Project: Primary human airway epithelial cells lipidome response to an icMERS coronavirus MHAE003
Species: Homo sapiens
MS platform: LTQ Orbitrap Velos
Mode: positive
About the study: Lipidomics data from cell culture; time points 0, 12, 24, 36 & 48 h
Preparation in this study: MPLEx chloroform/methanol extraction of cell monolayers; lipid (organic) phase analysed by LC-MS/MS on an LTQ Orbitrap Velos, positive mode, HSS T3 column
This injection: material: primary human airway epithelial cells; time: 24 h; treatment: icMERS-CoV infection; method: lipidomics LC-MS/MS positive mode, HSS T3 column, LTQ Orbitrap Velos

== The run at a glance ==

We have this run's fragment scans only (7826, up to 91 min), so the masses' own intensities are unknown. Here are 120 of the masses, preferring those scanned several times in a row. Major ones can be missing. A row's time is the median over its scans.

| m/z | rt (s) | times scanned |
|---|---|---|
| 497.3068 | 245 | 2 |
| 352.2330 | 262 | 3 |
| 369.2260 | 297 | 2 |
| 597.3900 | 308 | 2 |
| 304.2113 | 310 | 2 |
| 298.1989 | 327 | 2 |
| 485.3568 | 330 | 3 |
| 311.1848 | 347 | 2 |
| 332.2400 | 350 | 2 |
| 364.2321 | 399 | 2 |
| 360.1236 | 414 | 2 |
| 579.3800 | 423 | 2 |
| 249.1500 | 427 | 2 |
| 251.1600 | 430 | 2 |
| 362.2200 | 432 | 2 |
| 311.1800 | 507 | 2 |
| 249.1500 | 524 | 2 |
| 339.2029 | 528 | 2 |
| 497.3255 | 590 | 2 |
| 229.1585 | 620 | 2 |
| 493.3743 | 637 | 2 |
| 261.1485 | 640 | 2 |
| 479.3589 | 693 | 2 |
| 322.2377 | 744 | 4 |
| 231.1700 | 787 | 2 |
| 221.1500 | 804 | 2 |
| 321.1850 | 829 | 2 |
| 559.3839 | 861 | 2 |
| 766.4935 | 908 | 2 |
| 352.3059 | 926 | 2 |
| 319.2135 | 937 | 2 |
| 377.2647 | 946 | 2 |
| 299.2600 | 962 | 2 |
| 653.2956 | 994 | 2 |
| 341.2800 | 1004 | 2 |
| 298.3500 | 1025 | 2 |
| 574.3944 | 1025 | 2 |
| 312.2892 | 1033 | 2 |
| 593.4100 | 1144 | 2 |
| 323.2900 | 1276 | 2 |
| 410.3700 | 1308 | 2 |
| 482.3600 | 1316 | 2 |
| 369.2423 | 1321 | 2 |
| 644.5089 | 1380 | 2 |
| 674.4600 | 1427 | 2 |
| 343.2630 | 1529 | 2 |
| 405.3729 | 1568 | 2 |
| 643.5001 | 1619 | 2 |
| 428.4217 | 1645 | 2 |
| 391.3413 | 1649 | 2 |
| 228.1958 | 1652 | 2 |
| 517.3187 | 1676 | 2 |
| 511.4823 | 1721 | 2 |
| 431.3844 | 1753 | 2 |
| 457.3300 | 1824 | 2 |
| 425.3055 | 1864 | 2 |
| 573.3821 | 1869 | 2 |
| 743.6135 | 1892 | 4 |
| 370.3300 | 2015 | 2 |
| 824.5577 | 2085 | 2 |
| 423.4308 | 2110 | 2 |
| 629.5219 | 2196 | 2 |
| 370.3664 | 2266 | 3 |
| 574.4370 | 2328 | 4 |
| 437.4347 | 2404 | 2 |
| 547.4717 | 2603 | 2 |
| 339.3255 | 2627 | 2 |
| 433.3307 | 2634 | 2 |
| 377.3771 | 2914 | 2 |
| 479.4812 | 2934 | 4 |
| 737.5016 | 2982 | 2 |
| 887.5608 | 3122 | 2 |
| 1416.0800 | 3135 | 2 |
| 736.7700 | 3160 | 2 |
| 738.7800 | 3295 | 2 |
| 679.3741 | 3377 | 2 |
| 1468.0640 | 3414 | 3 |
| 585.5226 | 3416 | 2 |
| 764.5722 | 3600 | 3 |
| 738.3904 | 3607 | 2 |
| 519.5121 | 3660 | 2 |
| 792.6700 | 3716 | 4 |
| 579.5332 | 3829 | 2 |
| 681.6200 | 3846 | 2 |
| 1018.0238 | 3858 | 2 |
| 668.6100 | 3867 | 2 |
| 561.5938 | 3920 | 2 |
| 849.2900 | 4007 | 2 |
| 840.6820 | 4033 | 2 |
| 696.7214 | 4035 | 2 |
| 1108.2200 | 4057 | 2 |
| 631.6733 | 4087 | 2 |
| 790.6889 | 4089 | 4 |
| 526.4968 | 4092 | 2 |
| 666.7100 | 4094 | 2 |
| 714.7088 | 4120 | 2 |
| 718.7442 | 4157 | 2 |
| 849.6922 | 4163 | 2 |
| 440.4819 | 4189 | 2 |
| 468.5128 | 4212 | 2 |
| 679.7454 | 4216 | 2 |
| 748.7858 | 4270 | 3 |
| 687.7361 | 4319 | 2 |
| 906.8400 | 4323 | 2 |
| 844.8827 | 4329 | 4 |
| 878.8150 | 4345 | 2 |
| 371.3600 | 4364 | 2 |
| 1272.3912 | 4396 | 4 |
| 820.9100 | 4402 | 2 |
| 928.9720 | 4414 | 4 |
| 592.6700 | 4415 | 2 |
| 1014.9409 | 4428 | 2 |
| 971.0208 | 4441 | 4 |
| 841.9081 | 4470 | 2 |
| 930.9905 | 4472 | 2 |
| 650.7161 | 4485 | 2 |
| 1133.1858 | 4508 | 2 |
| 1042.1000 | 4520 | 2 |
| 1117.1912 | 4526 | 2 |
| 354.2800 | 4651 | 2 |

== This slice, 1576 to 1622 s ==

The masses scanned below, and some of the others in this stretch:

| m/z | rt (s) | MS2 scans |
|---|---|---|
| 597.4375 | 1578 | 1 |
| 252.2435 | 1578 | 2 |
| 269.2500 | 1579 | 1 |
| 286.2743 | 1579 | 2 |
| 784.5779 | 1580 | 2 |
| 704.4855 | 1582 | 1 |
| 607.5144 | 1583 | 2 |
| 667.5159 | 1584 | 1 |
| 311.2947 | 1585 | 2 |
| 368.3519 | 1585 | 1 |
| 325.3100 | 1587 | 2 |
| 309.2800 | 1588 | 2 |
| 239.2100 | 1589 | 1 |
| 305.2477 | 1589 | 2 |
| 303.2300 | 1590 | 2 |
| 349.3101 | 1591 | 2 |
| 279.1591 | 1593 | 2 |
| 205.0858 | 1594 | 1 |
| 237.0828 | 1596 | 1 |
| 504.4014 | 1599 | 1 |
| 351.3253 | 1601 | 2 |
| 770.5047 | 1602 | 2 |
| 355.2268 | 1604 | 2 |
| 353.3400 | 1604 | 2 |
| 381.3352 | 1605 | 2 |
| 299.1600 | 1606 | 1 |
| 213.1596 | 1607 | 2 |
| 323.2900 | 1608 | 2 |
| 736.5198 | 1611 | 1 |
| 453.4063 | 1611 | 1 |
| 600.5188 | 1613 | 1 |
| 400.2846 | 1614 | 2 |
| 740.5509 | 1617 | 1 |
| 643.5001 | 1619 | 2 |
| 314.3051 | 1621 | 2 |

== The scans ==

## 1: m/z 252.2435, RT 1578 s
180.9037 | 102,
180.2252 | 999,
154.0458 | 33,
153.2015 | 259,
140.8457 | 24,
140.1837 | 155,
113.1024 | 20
Composition C15H30N3+; not identified further. This scan alone may not settle the call. Some main peaks are unassigned, so the spectrum may be mixed.

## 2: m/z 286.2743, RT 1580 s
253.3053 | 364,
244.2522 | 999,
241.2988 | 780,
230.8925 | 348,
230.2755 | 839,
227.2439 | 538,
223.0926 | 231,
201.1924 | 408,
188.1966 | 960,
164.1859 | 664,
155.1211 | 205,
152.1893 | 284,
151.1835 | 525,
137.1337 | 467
Tentative composition C17H36NO2+. This scan alone may not settle the call. Some main peaks are unassigned, so the spectrum may be mixed.

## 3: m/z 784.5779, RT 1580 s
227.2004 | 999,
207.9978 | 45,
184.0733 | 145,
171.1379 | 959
[M+NH4]+ of C40H78O13; probably CCCCCCCCCCCC(=O)OCCOCCOCCOCCOCCOCCOCCOCCOCCOCCOC(=O)CCCCCCC or a near isomer.
Peak formulas, by exact mass:
m/z 171.1379 C10H19O2+
m/z 227.2004 C14H27O2+

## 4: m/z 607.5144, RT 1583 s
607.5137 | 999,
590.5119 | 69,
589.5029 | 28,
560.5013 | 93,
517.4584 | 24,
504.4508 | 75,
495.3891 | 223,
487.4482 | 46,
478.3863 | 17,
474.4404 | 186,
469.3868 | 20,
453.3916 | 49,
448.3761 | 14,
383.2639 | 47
Reads as inorganic or metal-containing ion. This scan alone may not settle the call.

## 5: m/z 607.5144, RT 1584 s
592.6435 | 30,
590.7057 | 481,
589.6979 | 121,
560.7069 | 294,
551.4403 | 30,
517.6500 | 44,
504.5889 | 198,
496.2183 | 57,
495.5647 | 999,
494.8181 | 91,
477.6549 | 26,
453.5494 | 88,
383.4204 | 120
Reads as inorganic or metal-containing ion. This scan alone may not settle the call.

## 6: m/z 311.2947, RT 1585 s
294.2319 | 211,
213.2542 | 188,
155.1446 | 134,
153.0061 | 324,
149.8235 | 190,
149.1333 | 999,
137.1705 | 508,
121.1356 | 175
Tentative composition C20H39O2+. Some main peaks are unassigned, so the spectrum may be mixed.

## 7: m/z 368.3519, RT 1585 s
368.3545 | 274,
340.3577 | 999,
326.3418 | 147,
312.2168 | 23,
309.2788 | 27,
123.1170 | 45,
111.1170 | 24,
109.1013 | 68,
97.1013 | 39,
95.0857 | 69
Tentative composition C23H46NO2+.
Peak formulas, by exact mass:
m/z 95.0857 C7H11+
m/z 109.1013 C8H13+
m/z 123.1170 C9H15+
m/z 326.3418 C21H44NO+
m/z 340.3577 C22H46NO+
m/z 368.3545 precursor

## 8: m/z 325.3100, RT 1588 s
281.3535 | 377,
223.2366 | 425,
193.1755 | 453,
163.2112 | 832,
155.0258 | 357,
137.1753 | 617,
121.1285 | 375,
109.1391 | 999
Composition C21H41O2+; not identified further. This scan alone may not settle the call. Some main peaks are unassigned, so the spectrum may be mixed.

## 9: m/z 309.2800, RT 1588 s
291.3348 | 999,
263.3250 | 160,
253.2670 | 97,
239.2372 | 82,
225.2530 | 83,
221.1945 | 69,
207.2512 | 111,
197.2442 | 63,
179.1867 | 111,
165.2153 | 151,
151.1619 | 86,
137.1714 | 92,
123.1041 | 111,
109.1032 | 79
Composition C20H37O2+; not identified further. This scan alone may not settle the call. Some main peaks are unassigned, so the spectrum may be mixed.

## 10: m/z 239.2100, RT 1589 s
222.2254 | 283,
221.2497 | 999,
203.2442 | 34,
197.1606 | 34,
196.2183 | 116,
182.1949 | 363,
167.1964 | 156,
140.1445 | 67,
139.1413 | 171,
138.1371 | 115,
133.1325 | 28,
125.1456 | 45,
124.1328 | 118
Tentative composition C14H27N2O+. This scan alone may not settle the call. Some main peaks are unassigned, so the spectrum may be mixed.

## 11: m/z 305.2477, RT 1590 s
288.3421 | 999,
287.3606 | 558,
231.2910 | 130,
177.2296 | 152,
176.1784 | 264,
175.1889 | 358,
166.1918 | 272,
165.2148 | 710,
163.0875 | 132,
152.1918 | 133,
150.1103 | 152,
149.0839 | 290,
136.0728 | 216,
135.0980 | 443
Composition C20H33O2+; not identified further. This scan alone may not settle the call. Some main peaks are unassigned, so the spectrum may be mixed.

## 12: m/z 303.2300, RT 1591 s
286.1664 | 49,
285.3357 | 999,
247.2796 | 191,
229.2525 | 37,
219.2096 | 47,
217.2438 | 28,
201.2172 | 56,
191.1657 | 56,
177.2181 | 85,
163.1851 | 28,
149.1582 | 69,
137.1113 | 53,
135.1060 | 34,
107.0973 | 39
Composition C20H31O2+; not identified further. This scan alone may not settle the call. Some main peaks are unassigned, so the spectrum may be mixed.

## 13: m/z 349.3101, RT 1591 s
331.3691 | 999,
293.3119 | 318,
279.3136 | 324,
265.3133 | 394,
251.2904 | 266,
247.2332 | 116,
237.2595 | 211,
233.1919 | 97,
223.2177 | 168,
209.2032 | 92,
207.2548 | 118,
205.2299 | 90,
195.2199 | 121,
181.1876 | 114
Composition C23H41O2+; not identified further. This scan alone may not settle the call. Some main peaks are unassigned, so the spectrum may be mixed.

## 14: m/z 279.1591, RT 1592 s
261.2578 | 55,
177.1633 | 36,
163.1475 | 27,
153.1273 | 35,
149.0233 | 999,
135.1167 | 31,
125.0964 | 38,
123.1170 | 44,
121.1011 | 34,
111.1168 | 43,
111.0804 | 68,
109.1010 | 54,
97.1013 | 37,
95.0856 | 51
Likely formula C16H22O4 ([M+H]+, ion C16H23O4+). Class: Benzene and substituted derivatives.
Peak formulas, by exact mass:
m/z 95.0856 C7H11+
m/z 109.1010 C8H13+
m/z 111.0804 C7H11O+
m/z 111.1168 C8H15+
m/z 123.1170 C9H15+
m/z 149.0233 C8H5O3+
Structure candidates for C16H22O4 [M+H]+, most likely first:
Dibutyl phthalate, CCCCOC(=O)c1ccccc1C(=O)OCCCC (0.27)
Diisobutyl phthalate, CC(C)COC(=O)c1ccccc1C(=O)OCC(C)C (0.10)
Octyl hydrogen phthalate, CCCCCCCCOC(=O)c1ccccc1C(=O)O (0.07)
MEHP, CCCCC(CC)COC(=O)c1ccccc1C(=O)O (0.06)
di-sec-butyl phthalate, CCC(C)OC(=O)c1ccccc1C(=O)OC(C)CC (0.05)
not listed (0.45)

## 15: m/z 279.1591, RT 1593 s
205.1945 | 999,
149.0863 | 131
Tentative composition C16H23O4+. This scan alone may not settle the call. Some main peaks are unassigned, so the spectrum may be mixed.

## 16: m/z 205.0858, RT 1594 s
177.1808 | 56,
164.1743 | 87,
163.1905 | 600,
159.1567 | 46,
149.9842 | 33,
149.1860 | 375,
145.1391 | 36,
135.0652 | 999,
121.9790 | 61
Composition C12H13O3+; not identified further. This scan alone may not settle the call. Some main peaks are unassigned, so the spectrum may be mixed.

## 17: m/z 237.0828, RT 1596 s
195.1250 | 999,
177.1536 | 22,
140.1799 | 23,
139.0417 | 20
Reads as inorganic or metal-containing ion. This scan alone may not settle the call.

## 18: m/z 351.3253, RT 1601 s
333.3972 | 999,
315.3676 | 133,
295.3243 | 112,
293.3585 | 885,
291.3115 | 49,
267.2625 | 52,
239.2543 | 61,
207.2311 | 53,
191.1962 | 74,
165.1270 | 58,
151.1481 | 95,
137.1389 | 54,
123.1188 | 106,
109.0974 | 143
Composition C23H43O2+; not identified further. This scan alone may not settle the call. Some main peaks are unassigned, so the spectrum may be mixed.

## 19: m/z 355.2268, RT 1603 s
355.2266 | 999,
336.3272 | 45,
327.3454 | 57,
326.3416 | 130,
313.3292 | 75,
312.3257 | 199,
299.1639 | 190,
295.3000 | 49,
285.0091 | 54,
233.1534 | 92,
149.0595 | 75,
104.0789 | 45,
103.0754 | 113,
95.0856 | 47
Likely formula C23H30O3 ([M+H]+, ion C23H31O3+).

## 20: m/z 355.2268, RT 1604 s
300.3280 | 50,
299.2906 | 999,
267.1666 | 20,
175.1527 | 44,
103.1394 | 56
Tentative composition C23H31O3+. This scan alone may not settle the call. Some main peaks are unassigned, so the spectrum may be mixed.

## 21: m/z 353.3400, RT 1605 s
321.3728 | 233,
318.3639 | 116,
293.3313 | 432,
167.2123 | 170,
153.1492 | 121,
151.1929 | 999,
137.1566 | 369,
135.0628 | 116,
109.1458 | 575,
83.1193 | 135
Composition C23H45O2+; not identified further. This scan alone may not settle the call. Some main peaks are unassigned, so the spectrum may be mixed.

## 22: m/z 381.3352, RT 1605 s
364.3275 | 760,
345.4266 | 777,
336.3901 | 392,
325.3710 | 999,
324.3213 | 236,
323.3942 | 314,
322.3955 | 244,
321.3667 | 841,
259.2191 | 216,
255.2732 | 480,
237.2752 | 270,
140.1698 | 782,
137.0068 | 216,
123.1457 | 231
Composition C24H45O3+; not identified further. This scan alone may not settle the call. Some main peaks are unassigned, so the spectrum may be mixed.

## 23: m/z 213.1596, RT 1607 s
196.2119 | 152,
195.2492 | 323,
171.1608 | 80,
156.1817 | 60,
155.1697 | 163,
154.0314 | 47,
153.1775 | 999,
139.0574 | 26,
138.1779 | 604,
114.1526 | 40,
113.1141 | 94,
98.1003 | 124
Composition C11H21N2O2+; not identified further. This scan alone may not settle the call. Some main peaks are unassigned, so the spectrum may be mixed.

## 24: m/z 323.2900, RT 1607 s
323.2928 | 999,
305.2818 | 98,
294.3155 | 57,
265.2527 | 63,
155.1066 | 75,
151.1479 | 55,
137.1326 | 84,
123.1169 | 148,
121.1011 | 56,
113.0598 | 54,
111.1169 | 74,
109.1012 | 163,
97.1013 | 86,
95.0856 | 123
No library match. Formula: undetermined. Small ions: 123.1169 C9H15+, 121.1011 C9H13+, 111.1169 C8H15+, 109.1012 C8H13+, 97.1013 C7H13+, 95.0856 C7H11+.

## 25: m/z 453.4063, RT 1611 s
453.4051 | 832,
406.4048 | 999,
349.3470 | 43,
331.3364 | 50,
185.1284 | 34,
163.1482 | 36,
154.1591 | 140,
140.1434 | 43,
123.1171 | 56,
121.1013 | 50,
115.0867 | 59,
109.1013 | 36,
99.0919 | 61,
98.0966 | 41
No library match. Ranked ion formulas (unconfirmed): C27H53N2O3+ 0.26. Small ions: 154.1591 C10H20N+, 123.1171 C9H15+, 121.1013 C9H13+, 115.0867 C5H11N2O+, 99.0919 C5H11N2+.

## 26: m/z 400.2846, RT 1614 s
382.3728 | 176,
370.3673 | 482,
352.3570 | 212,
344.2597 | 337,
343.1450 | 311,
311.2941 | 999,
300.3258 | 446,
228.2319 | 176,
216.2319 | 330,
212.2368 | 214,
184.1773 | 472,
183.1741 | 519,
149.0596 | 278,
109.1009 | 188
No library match. Formula: undetermined. Small ions: 109.1009 C8H13+.

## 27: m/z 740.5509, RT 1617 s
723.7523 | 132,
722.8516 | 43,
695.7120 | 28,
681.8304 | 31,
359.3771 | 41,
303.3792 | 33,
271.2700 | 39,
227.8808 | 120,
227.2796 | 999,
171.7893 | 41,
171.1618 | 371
Tentative composition C38H78NO12+. This scan alone may not settle the call. Some main peaks are unassigned, so the spectrum may be mixed.

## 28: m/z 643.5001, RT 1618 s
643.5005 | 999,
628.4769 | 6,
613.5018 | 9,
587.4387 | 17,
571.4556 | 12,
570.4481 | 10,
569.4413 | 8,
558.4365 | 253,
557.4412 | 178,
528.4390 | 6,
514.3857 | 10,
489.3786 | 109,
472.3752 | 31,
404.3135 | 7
Reads as inorganic or metal-containing ion. This scan alone may not settle the call.

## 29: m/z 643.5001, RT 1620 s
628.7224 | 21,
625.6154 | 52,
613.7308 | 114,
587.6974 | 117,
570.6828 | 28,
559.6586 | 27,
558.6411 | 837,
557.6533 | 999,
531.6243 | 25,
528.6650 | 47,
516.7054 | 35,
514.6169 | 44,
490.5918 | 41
Reads as inorganic or metal-containing ion.

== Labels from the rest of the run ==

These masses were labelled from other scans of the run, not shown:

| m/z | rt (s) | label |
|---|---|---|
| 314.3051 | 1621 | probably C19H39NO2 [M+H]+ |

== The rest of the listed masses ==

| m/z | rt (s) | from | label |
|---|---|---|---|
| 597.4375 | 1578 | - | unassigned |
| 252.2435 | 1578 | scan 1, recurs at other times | probably C15H30N3+ (the spectrum may be mixed) (perhaps background, or a peak's tail) |
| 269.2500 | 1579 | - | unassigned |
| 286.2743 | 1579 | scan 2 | tentatively C17H36NO2+ (the spectrum may be mixed) |
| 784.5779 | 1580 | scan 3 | likely CCCCCCCCCCCC(=O)OCCOCCOCCOCCOCCOCCOCCOCCOCCOCCOC(=O)CCCCCCC or an isomer, C40H78O13 [M+NH4]+, usually a lab contaminant |
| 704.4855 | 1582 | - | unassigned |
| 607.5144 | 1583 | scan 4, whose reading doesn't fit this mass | unassigned |
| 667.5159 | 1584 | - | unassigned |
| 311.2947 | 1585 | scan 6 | tentatively C20H39O2+ (the spectrum may be mixed) |
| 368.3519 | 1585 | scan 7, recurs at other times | tentatively C23H46NO2+ (perhaps background, or a peak's tail) |
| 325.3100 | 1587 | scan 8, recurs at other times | probably C21H41O2+ (the spectrum may be mixed) (perhaps background, or a peak's tail) |
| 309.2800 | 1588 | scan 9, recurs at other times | probably C20H37O2+ (the spectrum may be mixed) (perhaps background, or a peak's tail) |
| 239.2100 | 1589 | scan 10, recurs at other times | tentatively C14H27N2O+ (the spectrum may be mixed) (perhaps background, or a peak's tail) |
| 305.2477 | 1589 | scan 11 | probably C20H33O2+ (the spectrum may be mixed) |
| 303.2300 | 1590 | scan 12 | probably C20H31O2+ (the spectrum may be mixed) |
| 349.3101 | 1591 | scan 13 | probably C23H41O2+ (the spectrum may be mixed) |
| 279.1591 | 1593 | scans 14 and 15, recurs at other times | probably C16H22O4 [M+H]+ (perhaps background, or a peak's tail) |
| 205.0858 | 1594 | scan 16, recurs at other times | probably C12H13O3+ (the spectrum may be mixed) (perhaps background, or a peak's tail) |
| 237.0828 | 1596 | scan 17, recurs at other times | probably an inorganic or metal-containing ion (perhaps background, or a peak's tail) |
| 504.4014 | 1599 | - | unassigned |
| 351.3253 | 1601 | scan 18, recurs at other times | probably C23H43O2+ (the spectrum may be mixed) (perhaps background, or a peak's tail) |
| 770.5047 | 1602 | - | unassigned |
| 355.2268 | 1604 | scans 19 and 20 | probably C23H30O3 [M+H]+ |
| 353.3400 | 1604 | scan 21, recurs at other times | probably C23H45O2+ (the spectrum may be mixed) (perhaps background, or a peak's tail) |
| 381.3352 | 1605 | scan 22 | probably C24H45O3+ (the spectrum may be mixed) |
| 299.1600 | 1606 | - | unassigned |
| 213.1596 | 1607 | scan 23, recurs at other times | probably C11H21N2O2+ (the spectrum may be mixed) (perhaps background, or a peak's tail) |
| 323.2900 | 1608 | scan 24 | unassigned |
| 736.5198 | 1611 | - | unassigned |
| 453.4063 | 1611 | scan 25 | unassigned |
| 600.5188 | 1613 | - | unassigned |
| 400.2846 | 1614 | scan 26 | unassigned |
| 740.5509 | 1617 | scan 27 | tentatively C38H78NO12+ (the spectrum may be mixed) |
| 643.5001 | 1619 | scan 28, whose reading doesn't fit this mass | unassigned |